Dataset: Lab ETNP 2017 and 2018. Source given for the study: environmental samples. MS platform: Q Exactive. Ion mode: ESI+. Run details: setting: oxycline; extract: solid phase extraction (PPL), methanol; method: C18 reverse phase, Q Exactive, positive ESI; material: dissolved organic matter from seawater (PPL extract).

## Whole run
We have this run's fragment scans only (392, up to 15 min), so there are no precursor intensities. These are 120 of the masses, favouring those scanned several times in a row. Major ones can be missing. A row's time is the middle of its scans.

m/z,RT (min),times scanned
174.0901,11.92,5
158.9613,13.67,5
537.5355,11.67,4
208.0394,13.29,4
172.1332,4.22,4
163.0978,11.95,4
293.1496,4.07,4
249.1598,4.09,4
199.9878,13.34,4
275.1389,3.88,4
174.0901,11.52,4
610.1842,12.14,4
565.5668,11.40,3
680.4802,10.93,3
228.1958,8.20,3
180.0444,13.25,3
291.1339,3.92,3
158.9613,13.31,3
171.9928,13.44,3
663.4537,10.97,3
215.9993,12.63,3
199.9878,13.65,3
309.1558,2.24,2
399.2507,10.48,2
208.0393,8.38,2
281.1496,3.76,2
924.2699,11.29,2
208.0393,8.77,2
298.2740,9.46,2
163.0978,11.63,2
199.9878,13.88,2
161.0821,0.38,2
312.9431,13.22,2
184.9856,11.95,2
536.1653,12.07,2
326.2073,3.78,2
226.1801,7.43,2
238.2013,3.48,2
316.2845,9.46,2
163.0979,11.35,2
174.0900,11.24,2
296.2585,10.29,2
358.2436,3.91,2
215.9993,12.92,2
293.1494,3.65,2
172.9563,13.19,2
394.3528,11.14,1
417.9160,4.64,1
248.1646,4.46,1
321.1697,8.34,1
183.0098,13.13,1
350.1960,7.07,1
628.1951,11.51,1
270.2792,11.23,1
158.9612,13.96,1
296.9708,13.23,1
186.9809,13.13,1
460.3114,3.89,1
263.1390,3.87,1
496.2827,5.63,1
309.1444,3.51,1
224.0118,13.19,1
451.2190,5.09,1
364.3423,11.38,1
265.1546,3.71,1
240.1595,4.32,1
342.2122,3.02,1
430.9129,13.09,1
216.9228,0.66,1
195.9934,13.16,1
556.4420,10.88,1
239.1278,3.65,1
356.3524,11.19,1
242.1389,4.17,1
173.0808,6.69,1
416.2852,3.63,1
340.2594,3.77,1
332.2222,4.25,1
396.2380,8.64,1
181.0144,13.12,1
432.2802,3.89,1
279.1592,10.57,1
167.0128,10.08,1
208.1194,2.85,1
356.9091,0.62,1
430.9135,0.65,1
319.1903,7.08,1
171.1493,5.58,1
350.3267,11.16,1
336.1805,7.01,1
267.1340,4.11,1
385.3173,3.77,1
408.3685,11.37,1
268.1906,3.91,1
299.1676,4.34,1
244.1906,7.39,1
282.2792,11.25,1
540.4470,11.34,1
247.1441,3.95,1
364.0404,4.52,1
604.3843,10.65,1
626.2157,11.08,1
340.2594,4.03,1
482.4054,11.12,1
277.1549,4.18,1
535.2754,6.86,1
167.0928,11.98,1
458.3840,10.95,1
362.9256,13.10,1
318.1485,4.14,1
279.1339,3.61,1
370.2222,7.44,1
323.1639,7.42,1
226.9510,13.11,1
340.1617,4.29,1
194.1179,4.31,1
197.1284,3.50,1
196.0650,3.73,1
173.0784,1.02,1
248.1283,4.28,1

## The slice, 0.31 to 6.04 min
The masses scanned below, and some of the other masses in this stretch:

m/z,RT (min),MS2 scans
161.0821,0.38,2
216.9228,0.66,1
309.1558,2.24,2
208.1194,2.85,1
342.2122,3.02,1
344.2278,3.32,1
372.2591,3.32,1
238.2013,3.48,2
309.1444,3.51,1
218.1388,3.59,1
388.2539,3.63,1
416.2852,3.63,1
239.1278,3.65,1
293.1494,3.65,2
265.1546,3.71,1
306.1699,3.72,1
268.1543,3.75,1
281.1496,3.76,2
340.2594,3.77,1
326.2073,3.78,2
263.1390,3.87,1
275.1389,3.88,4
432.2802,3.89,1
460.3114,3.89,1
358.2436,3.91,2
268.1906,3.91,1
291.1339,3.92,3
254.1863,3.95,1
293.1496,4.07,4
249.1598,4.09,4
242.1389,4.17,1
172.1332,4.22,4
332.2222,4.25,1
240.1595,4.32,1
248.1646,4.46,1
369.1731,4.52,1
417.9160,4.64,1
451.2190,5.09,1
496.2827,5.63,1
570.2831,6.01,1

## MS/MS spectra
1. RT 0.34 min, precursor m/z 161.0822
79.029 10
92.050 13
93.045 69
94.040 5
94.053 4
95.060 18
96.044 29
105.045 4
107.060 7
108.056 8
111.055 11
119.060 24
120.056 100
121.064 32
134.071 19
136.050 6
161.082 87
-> Composition C8H9N4+; not identified further. Confidence 0.97.
Peak assignments:
- m/z 79.029 C4H3N2+ loss of C4H6N2
- m/z 92.050 C6H6N+ loss of C2H3N3
- m/z 93.045 C5H5N2+ loss of C3H4N2
- m/z 94.040 C4H4N3+ loss of C4H5N
- m/z 95.060 C5H7N2+ loss of C3H2N2
- m/z 105.045 C6H5N2+ loss of C2H4N2
- m/z 107.060 C6H7N2+ loss of C2H2N2
- m/z 108.056 C5H6N3+ loss of C3H3N
- m/z 119.060 C7H7N2+ loss of CH2N2
- m/z 120.056 C6H6N3+ loss of C2H3N
- m/z 121.064 C6H7N3+•
- m/z 134.071 C7H8N3+ loss of HCN
- m/z 161.082 C8H9N4+ (precursor)

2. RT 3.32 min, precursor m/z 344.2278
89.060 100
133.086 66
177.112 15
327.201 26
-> Best structure, with high confidence: heptaethylene glycol, OCCOCCOCCOCCOCCOCCOCCO (C14H30O8, [M+NH4]+). Confidence 0.96.
Peak assignments:
- m/z 89.060 C4H9O2+
- m/z 133.086 C6H13O3+
- m/z 177.112 C8H17O4+
- m/z 327.201 C14H31O8+ loss of NH3
Chance of each structure for C14H30O8 [M+NH4]+:
- heptaethylene glycol, OCCOCCOCCOCCOCCOCCOCCO: 96%
- not listed: 4%

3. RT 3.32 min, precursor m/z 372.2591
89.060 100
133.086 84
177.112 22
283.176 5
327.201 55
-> Ion C16H38NO8+, likely [M+NH4]+ of C16H34O8; structure open. Confidence 0.95. Class: Organooxygen compounds.
Peak assignments:
- m/z 89.060 C4H9O2+
- m/z 133.086 C6H13O3+
- m/z 177.112 C8H17O4+
- m/z 283.176 C12H27O7+ loss of C4H11NO
- m/z 327.201 C14H31O8+ loss of C2H7N
Chance of each structure for C16H34O8 [M+NH4]+:
- CCOCCOCCOCCOCCOCCOCCOCCO: 20%
- not listed: 80%

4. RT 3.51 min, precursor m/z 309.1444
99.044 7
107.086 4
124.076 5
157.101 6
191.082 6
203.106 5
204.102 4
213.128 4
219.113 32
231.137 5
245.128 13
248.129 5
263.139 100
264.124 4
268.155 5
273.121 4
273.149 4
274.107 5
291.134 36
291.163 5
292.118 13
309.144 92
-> Composition C15H21N2O5+; not identified further. Confidence 0.99.
Peak assignments:
- m/z 99.044 C5H7O2+
- m/z 107.086 C8H11+
- m/z 124.076 C7H10NO+
- m/z 157.101 C12H13+
- m/z 191.082 C10H11N2O2+
- m/z 203.106 C13H15O2+
- m/z 204.102 C12H14NO2+
- m/z 219.113 C12H15N2O2+ loss of C3H6O3
- m/z 245.128 C14H17N2O2+ loss of CH2O2 + H2O
- m/z 248.129 C14H18NO3+ loss of CH3NO2
- m/z 263.139 C14H19N2O3+ loss of CH2O2
- m/z 264.124 C14H18NO4+ loss of CH3NO
- m/z 274.107 C15H16NO4+ loss of H2O + NH3
- m/z 291.134 C15H19N2O4+ loss of H2O
- m/z 292.118 C15H18NO5+ loss of NH3
- m/z 309.144 C15H21N2O5+ (precursor)

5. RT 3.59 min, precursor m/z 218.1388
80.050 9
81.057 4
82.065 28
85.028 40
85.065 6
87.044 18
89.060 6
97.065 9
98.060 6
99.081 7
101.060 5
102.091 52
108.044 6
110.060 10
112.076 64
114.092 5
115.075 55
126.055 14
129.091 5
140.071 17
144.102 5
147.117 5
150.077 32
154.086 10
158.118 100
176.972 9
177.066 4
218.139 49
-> Composition C10H20NO4+; not identified further. Confidence 1.00.
Peak assignments:
- m/z 80.050 C5H6N+
- m/z 82.065 C5H8N+
- m/z 85.028 C4H5O2+
- m/z 85.065 C5H9O+
- m/z 87.044 C4H7O2+
- m/z 89.060 C4H9O2+
- m/z 97.065 C6H9O+
- m/z 98.060 C5H8NO+
- m/z 99.081 C6H11O+
- m/z 101.060 C5H9O2+
- m/z 102.091 C5H12NO+
- m/z 108.044 C6H6NO+
- m/z 110.060 C6H8NO+
- m/z 112.076 C6H10NO+
- m/z 114.092 C6H12NO+
- m/z 115.075 C6H11O2+
- m/z 129.091 C7H13O2+ loss of C3H7NO2
- m/z 140.071 C7H10NO2+
- m/z 144.102 C7H14NO2+ loss of C3H6O2
- m/z 154.086 C8H12NO2+
- m/z 158.118 C8H16NO2+ loss of C2H4O2
- m/z 218.139 C10H20NO4+ (precursor)

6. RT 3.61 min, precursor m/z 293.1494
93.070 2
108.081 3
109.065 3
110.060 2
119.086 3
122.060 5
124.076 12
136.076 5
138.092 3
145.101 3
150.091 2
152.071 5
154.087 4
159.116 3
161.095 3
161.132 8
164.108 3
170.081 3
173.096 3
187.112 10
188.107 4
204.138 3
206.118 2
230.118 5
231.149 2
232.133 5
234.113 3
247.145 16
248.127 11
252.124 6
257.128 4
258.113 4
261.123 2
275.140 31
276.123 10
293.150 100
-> Composition C15H21N2O4+; not identified further. Confidence 1.00.
Peak assignments:
- m/z 93.070 C7H9+
- m/z 108.081 C7H10N+
- m/z 109.065 C7H9O+
- m/z 110.060 C6H8NO+
- m/z 119.086 C9H11+
- m/z 122.060 C7H8NO+
- m/z 124.076 C7H10NO+
- m/z 136.076 C8H10NO+
- m/z 138.092 C8H12NO+
- m/z 145.101 C11H13+
- m/z 150.091 C9H12NO+
- m/z 152.071 C8H10NO2+
- m/z 154.087 C8H12NO2+
- m/z 159.116 C12H15+
- m/z 161.095 C11H13O+
- m/z 161.132 C12H17+
- m/z 164.108 C10H14NO+
- m/z 170.081 C8H12NO3+
- m/z 173.096 C12H13O+
- m/z 187.112 C13H15O+
- m/z 188.107 C12H14NO+
- m/z 204.138 C13H18NO+ loss of C2H3NO3
- m/z 206.118 C12H16NO2+ loss of C3H5NO2
- m/z 230.118 C14H16NO2+ loss of CH5NO2
- m/z 231.149 C14H19N2O+ loss of CH2O3
- m/z 232.133 C14H18NO2+ loss of CH3NO2
- m/z 234.113 C13H16NO3+ loss of C2H5NO
- m/z 247.145 C14H19N2O2+ loss of CH2O2
- m/z 252.124 C13H18NO4+ loss of C2H3N
- m/z 257.128 C15H17N2O2+ loss of 2 H2O
- m/z 258.113 C15H16NO3+ loss of H2O + NH3
- m/z 261.123 C14H17N2O3+ loss of CH4O
- m/z 275.140 C15H19N2O3+ loss of H2O
- m/z 276.123 C15H18NO4+ loss of NH3
- m/z 293.150 C15H21N2O4+ (precursor)
Chance of each structure for C15H20N2O4 [M+H]+:
- Bripiodionen, CC(C)C1OC(=C2C(=O)C(CC(N)=O)N=C2O)C=CC1C: 8%
- Epiderstatin, CC1CC(C)C(O)=NC1=CC(=O)CC1CC(=O)N=C(O)C1: 4%
- not listed: 88%

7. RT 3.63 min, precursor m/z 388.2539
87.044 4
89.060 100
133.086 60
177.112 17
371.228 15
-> Best structure, with high confidence: Octaethylene glycol, OCCOCCOCCOCCOCCOCCOCCOCCO (C16H34O9, [M+NH4]+). Confidence 0.91. Class: Organooxygen compounds.
Peak assignments:
- m/z 87.044 C4H7O2+
- m/z 89.060 C4H9O2+
- m/z 133.086 C6H13O3+
- m/z 177.112 C8H17O4+
- m/z 371.228 C16H35O9+ loss of NH3
Chance of each structure for C16H34O9 [M+NH4]+:
- Octaethylene glycol, OCCOCCOCCOCCOCCOCCOCCOCCO: 91%
- not listed: 9%

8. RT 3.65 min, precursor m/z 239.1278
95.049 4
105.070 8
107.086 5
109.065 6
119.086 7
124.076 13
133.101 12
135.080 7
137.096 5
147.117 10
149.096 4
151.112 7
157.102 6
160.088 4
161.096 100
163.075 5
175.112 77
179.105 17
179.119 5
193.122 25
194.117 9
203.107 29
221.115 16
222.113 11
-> Composition C13H19O4+; not identified further. Confidence 1.00.
Peak assignments:
- m/z 95.049 C6H7O+
- m/z 105.070 C8H9+
- m/z 107.086 C8H11+
- m/z 109.065 C7H9O+
- m/z 119.086 C9H11+
- m/z 133.101 C10H13+
- m/z 135.080 C9H11O+
- m/z 137.096 C9H13O+
- m/z 147.117 C11H15+ loss of C2H4O4
- m/z 149.096 C10H13O+ loss of C3H6O3
- m/z 151.112 C10H15O+ loss of C3H4O3
- m/z 157.102 C12H13+
- m/z 161.096 C11H13O+ loss of C2H6O3
- m/z 163.075 C10H11O2+ loss of C3H8O2
- m/z 175.112 C12H15O+ loss of CH2O2 + H2O
- m/z 193.122 C12H17O2+ loss of CH2O2
- m/z 203.107 C13H15O2+ loss of 2 H2O

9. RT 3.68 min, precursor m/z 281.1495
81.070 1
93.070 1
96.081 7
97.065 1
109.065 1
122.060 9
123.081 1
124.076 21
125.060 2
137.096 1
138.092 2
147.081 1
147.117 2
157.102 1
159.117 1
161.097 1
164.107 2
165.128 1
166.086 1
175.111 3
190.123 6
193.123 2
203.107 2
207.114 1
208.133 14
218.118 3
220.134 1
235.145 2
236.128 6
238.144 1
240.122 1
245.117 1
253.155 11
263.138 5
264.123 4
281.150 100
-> Composition C14H21N2O4+; not identified further. Confidence 0.91.
Peak assignments:
- m/z 81.070 C6H9+
- m/z 93.070 C7H9+
- m/z 96.081 C6H10N+
- m/z 97.065 C6H9O+
- m/z 109.065 C7H9O+
- m/z 122.060 C7H8NO+
- m/z 123.081 C8H11O+
- m/z 124.076 C7H10NO+
- m/z 125.060 C7H9O2+
- m/z 137.096 C9H13O+
- m/z 138.092 C8H12NO+
- m/z 147.081 C10H11O+
- m/z 147.117 C11H15+
- m/z 157.102 C12H13+
- m/z 159.117 C12H15+
- m/z 161.097 C11H13O+
- m/z 164.107 C10H14NO+
- m/z 165.128 C11H17O+
- m/z 166.086 C9H12NO2+
- m/z 175.111 C12H15O+
- m/z 190.123 C12H16NO+ loss of C2H5NO3
- m/z 193.123 C12H17O2+ loss of C2H4N2O2
- m/z 203.107 C13H15O2+ loss of CH6N2O2
- m/z 208.133 C12H18NO2+ loss of C2H3NO2
- m/z 218.118 C13H16NO2+ loss of CH5NO2
- m/z 220.134 C13H18NO2+ loss of CH3NO2
- m/z 235.145 C13H19N2O2+ loss of CH2O2
- m/z 236.128 C13H18NO3+ loss of CH3NO
- m/z 238.144 C13H20NO3+ loss of HNCO
- m/z 240.122 C12H18NO4+ loss of C2H3N
- m/z 253.155 C13H21N2O3+ loss of CO
- m/z 263.138 C14H19N2O3+ loss of H2O
- m/z 264.123 C14H18NO4+ loss of NH3
- m/z 281.150 C14H21N2O4+ (precursor)

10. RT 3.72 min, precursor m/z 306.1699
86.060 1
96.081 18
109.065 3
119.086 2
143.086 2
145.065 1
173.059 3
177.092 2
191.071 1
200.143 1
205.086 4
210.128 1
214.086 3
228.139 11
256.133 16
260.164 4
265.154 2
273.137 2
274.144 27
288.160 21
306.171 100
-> Ion C17H24NO4+, likely [M+H]+ of C17H23NO4; structure open. Confidence 0.88.
Peak assignments:
- m/z 86.060 C4H8NO+
- m/z 96.081 C6H10N+
- m/z 109.065 C7H9O+
- m/z 119.086 C9H11+
- m/z 143.086 C11H11+
- m/z 145.065 C10H9O+
- m/z 173.059 C11H9O2+
- m/z 177.092 C11H13O2+
- m/z 191.071 C11H11O3+
- m/z 200.143 C14H18N+
- m/z 205.086 C12H13O3+
- m/z 210.128 C15H16N+
- m/z 228.139 C15H18NO+ loss of C2H6O3
- m/z 256.133 C16H18NO2+
- m/z 260.164 C16H22NO2+ loss of CH2O2
- m/z 274.144 C16H20NO3+ loss of CH4O
- m/z 288.160 C17H22NO3+ loss of H2O
- m/z 306.171 C17H24NO4+ (precursor)

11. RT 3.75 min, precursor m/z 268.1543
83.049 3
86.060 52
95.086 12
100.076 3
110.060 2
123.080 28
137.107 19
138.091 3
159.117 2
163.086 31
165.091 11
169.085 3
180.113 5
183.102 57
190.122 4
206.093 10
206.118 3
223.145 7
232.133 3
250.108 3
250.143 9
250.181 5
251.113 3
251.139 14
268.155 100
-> Composition C14H22NO4+; not identified further. Confidence 0.98.
Peak assignments:
- m/z 83.049 C5H7O+
- m/z 86.060 C4H8NO+
- m/z 95.086 C7H11+
- m/z 100.076 C5H10NO+
- m/z 110.060 C6H8NO+
- m/z 123.080 C8H11O+
- m/z 138.091 C8H12NO+
- m/z 159.117 C12H15+
- m/z 165.091 C10H13O2+
- m/z 169.085 C9H13O3+ loss of C5H9NO
- m/z 183.102 C10H15O3+ loss of C4H7NO
- m/z 190.122 C12H16NO+ loss of C2H6O3
- m/z 206.118 C12H16NO2+ loss of C2H6O2
- m/z 232.133 C14H18NO2+ loss of 2 H2O
- m/z 268.155 C14H22NO4+ (precursor)

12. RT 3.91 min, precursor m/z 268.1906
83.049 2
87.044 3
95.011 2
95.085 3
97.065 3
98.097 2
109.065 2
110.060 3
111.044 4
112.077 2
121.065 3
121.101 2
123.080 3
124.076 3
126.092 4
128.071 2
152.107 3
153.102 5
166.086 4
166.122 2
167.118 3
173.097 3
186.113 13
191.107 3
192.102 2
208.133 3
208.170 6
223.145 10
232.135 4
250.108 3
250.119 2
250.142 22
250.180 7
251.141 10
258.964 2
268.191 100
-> Ion C15H26NO3+, likely [M+H]+ of C15H25NO3; structure open. Confidence 0.72.
Peak assignments:
- m/z 83.049 C5H7O+
- m/z 87.044 C4H7O2+
- m/z 95.085 C7H11+
- m/z 97.065 C6H9O+
- m/z 98.097 C6H12N+
- m/z 109.065 C7H9O+
- m/z 110.060 C6H8NO+
- m/z 111.044 C6H7O2+
- m/z 112.077 C6H10NO+
- m/z 121.065 C8H9O+
- m/z 121.101 C9H13+
- m/z 123.080 C8H11O+
- m/z 124.076 C7H10NO+
- m/z 126.092 C7H12NO+
- m/z 128.071 C6H10NO2+
- m/z 152.107 C9H14NO+
- m/z 166.086 C9H12NO2+
- m/z 166.122 C10H16NO+
- m/z 173.097 C12H13O+
- m/z 186.113 C9H16NO3+ loss of C6H10
- m/z 191.107 C12H15O2+
- m/z 208.133 C12H18NO2+ loss of C3H8O
- m/z 208.170 C13H22NO+ loss of C2H4O2
- m/z 250.180 C15H24NO2+ loss of H2O
- m/z 268.191 C15H26NO3+ (precursor)

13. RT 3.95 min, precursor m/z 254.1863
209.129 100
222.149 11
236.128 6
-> Ion formula probably C13H24N3O2+. Confidence 0.51.
Peak assignments:
- m/z 209.129 C11H17N2O2+ loss of C2H7N

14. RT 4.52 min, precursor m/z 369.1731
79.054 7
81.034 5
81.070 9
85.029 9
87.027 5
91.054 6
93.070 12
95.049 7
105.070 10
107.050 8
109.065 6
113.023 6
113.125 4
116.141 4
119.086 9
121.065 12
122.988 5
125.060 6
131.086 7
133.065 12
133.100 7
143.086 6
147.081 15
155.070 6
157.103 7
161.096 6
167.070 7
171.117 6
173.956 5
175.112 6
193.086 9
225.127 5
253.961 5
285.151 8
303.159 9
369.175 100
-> Ion formula probably C19H29O5S+. Confidence 0.86.
Peak assignments:
- m/z 79.054 C6H7+
- m/z 81.034 C5H5O+
- m/z 81.070 C6H9+
- m/z 85.029 C4H5O2+
- m/z 87.027 C4H7S+
- m/z 91.054 C7H7+
- m/z 93.070 C7H9+
- m/z 95.049 C6H7O+
- m/z 105.070 C8H9+
- m/z 107.050 C7H7O+
- m/z 109.065 C7H9O+
- m/z 113.023 C5H5O3+
- m/z 119.086 C9H11+
- m/z 121.065 C8H9O+
- m/z 125.060 C7H9O2+
- m/z 131.086 C10H11+
- m/z 133.065 C9H9O+
- m/z 133.100 C10H13+
- m/z 143.086 C11H11+
- m/z 147.081 C10H11O+
- m/z 155.070 C8H11O3+
- m/z 161.096 C11H13O+
- m/z 167.070 C9H11O3+
- m/z 171.117 C13H15+
- m/z 175.112 C12H15O+
- m/z 193.086 C11H13O3+
- m/z 225.127 C16H17O+
- m/z 303.159 C18H23O4+
- m/z 369.175 C19H29O5S+ (precursor)
Chance of each structure for C19H28O5S [M+H]+:
- dehydroepiandrosterone sulfate, CC12CCC3C(CC=C4CC(OS(=O)(=O)O)CCC43C)C1CCC2=O: 7%
- CC12CCC(OS(=O)(=O)O)C1C1CCC3=CC(=O)CCC3(C)C1CC2: 3%
- not listed: 90%

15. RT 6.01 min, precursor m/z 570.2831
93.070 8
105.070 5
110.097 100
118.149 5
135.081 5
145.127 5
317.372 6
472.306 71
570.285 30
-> Tentative formulas, best first: C28H45NO9P+, score 0.55. If right, neutral C28H44NO9P, [M+H]+. Under C28H45NO9P+: fragment formulas: 472.306 C28H42NO5+, 135.081 C9H11O+, 110.097 C7H12N+, 105.070 C8H9+, 93.070 C7H9+. Mass differences fit H3PO4 to 472.306.

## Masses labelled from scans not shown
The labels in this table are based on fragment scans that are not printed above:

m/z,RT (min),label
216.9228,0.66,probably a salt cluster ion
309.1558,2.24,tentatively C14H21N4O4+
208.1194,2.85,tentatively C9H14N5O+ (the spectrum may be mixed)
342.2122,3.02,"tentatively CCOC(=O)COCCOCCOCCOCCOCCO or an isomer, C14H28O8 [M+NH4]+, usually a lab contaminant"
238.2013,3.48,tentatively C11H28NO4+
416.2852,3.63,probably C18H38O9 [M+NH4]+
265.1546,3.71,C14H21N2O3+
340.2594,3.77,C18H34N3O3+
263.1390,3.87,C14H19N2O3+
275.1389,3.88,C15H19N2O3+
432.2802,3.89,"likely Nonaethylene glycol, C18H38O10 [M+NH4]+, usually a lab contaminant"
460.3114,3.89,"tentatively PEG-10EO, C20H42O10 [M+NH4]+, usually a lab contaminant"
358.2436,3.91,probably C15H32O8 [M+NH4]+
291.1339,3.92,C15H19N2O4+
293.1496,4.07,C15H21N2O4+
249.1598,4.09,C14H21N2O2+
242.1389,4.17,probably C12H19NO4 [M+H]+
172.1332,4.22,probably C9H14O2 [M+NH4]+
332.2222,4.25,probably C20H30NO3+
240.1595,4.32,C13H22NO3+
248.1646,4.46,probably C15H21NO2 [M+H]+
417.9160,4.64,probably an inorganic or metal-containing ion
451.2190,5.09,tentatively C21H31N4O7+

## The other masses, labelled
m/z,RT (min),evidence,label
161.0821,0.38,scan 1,C8H9N4+
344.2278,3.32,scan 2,"heptaethylene glycol, C14H30O8 [M+NH4]+, usually a lab contaminant"
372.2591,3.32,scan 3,probably C16H34O8 [M+NH4]+
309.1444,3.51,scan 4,C15H21N2O5+
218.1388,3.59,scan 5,C10H20NO4+
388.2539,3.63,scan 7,"Octaethylene glycol, C16H34O9 [M+NH4]+, usually a lab contaminant"
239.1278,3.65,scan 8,C13H19O4+
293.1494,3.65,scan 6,C15H21N2O4+
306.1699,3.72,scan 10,probably C17H23NO4 [M+H]+
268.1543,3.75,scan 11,C14H22NO4+
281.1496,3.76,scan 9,C14H21N2O4+
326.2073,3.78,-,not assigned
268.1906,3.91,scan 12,probably C15H25NO3 [M+H]+
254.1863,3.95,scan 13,tentatively C13H24N3O2+
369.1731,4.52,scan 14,tentatively C19H29O5S+
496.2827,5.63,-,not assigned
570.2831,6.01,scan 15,not assigned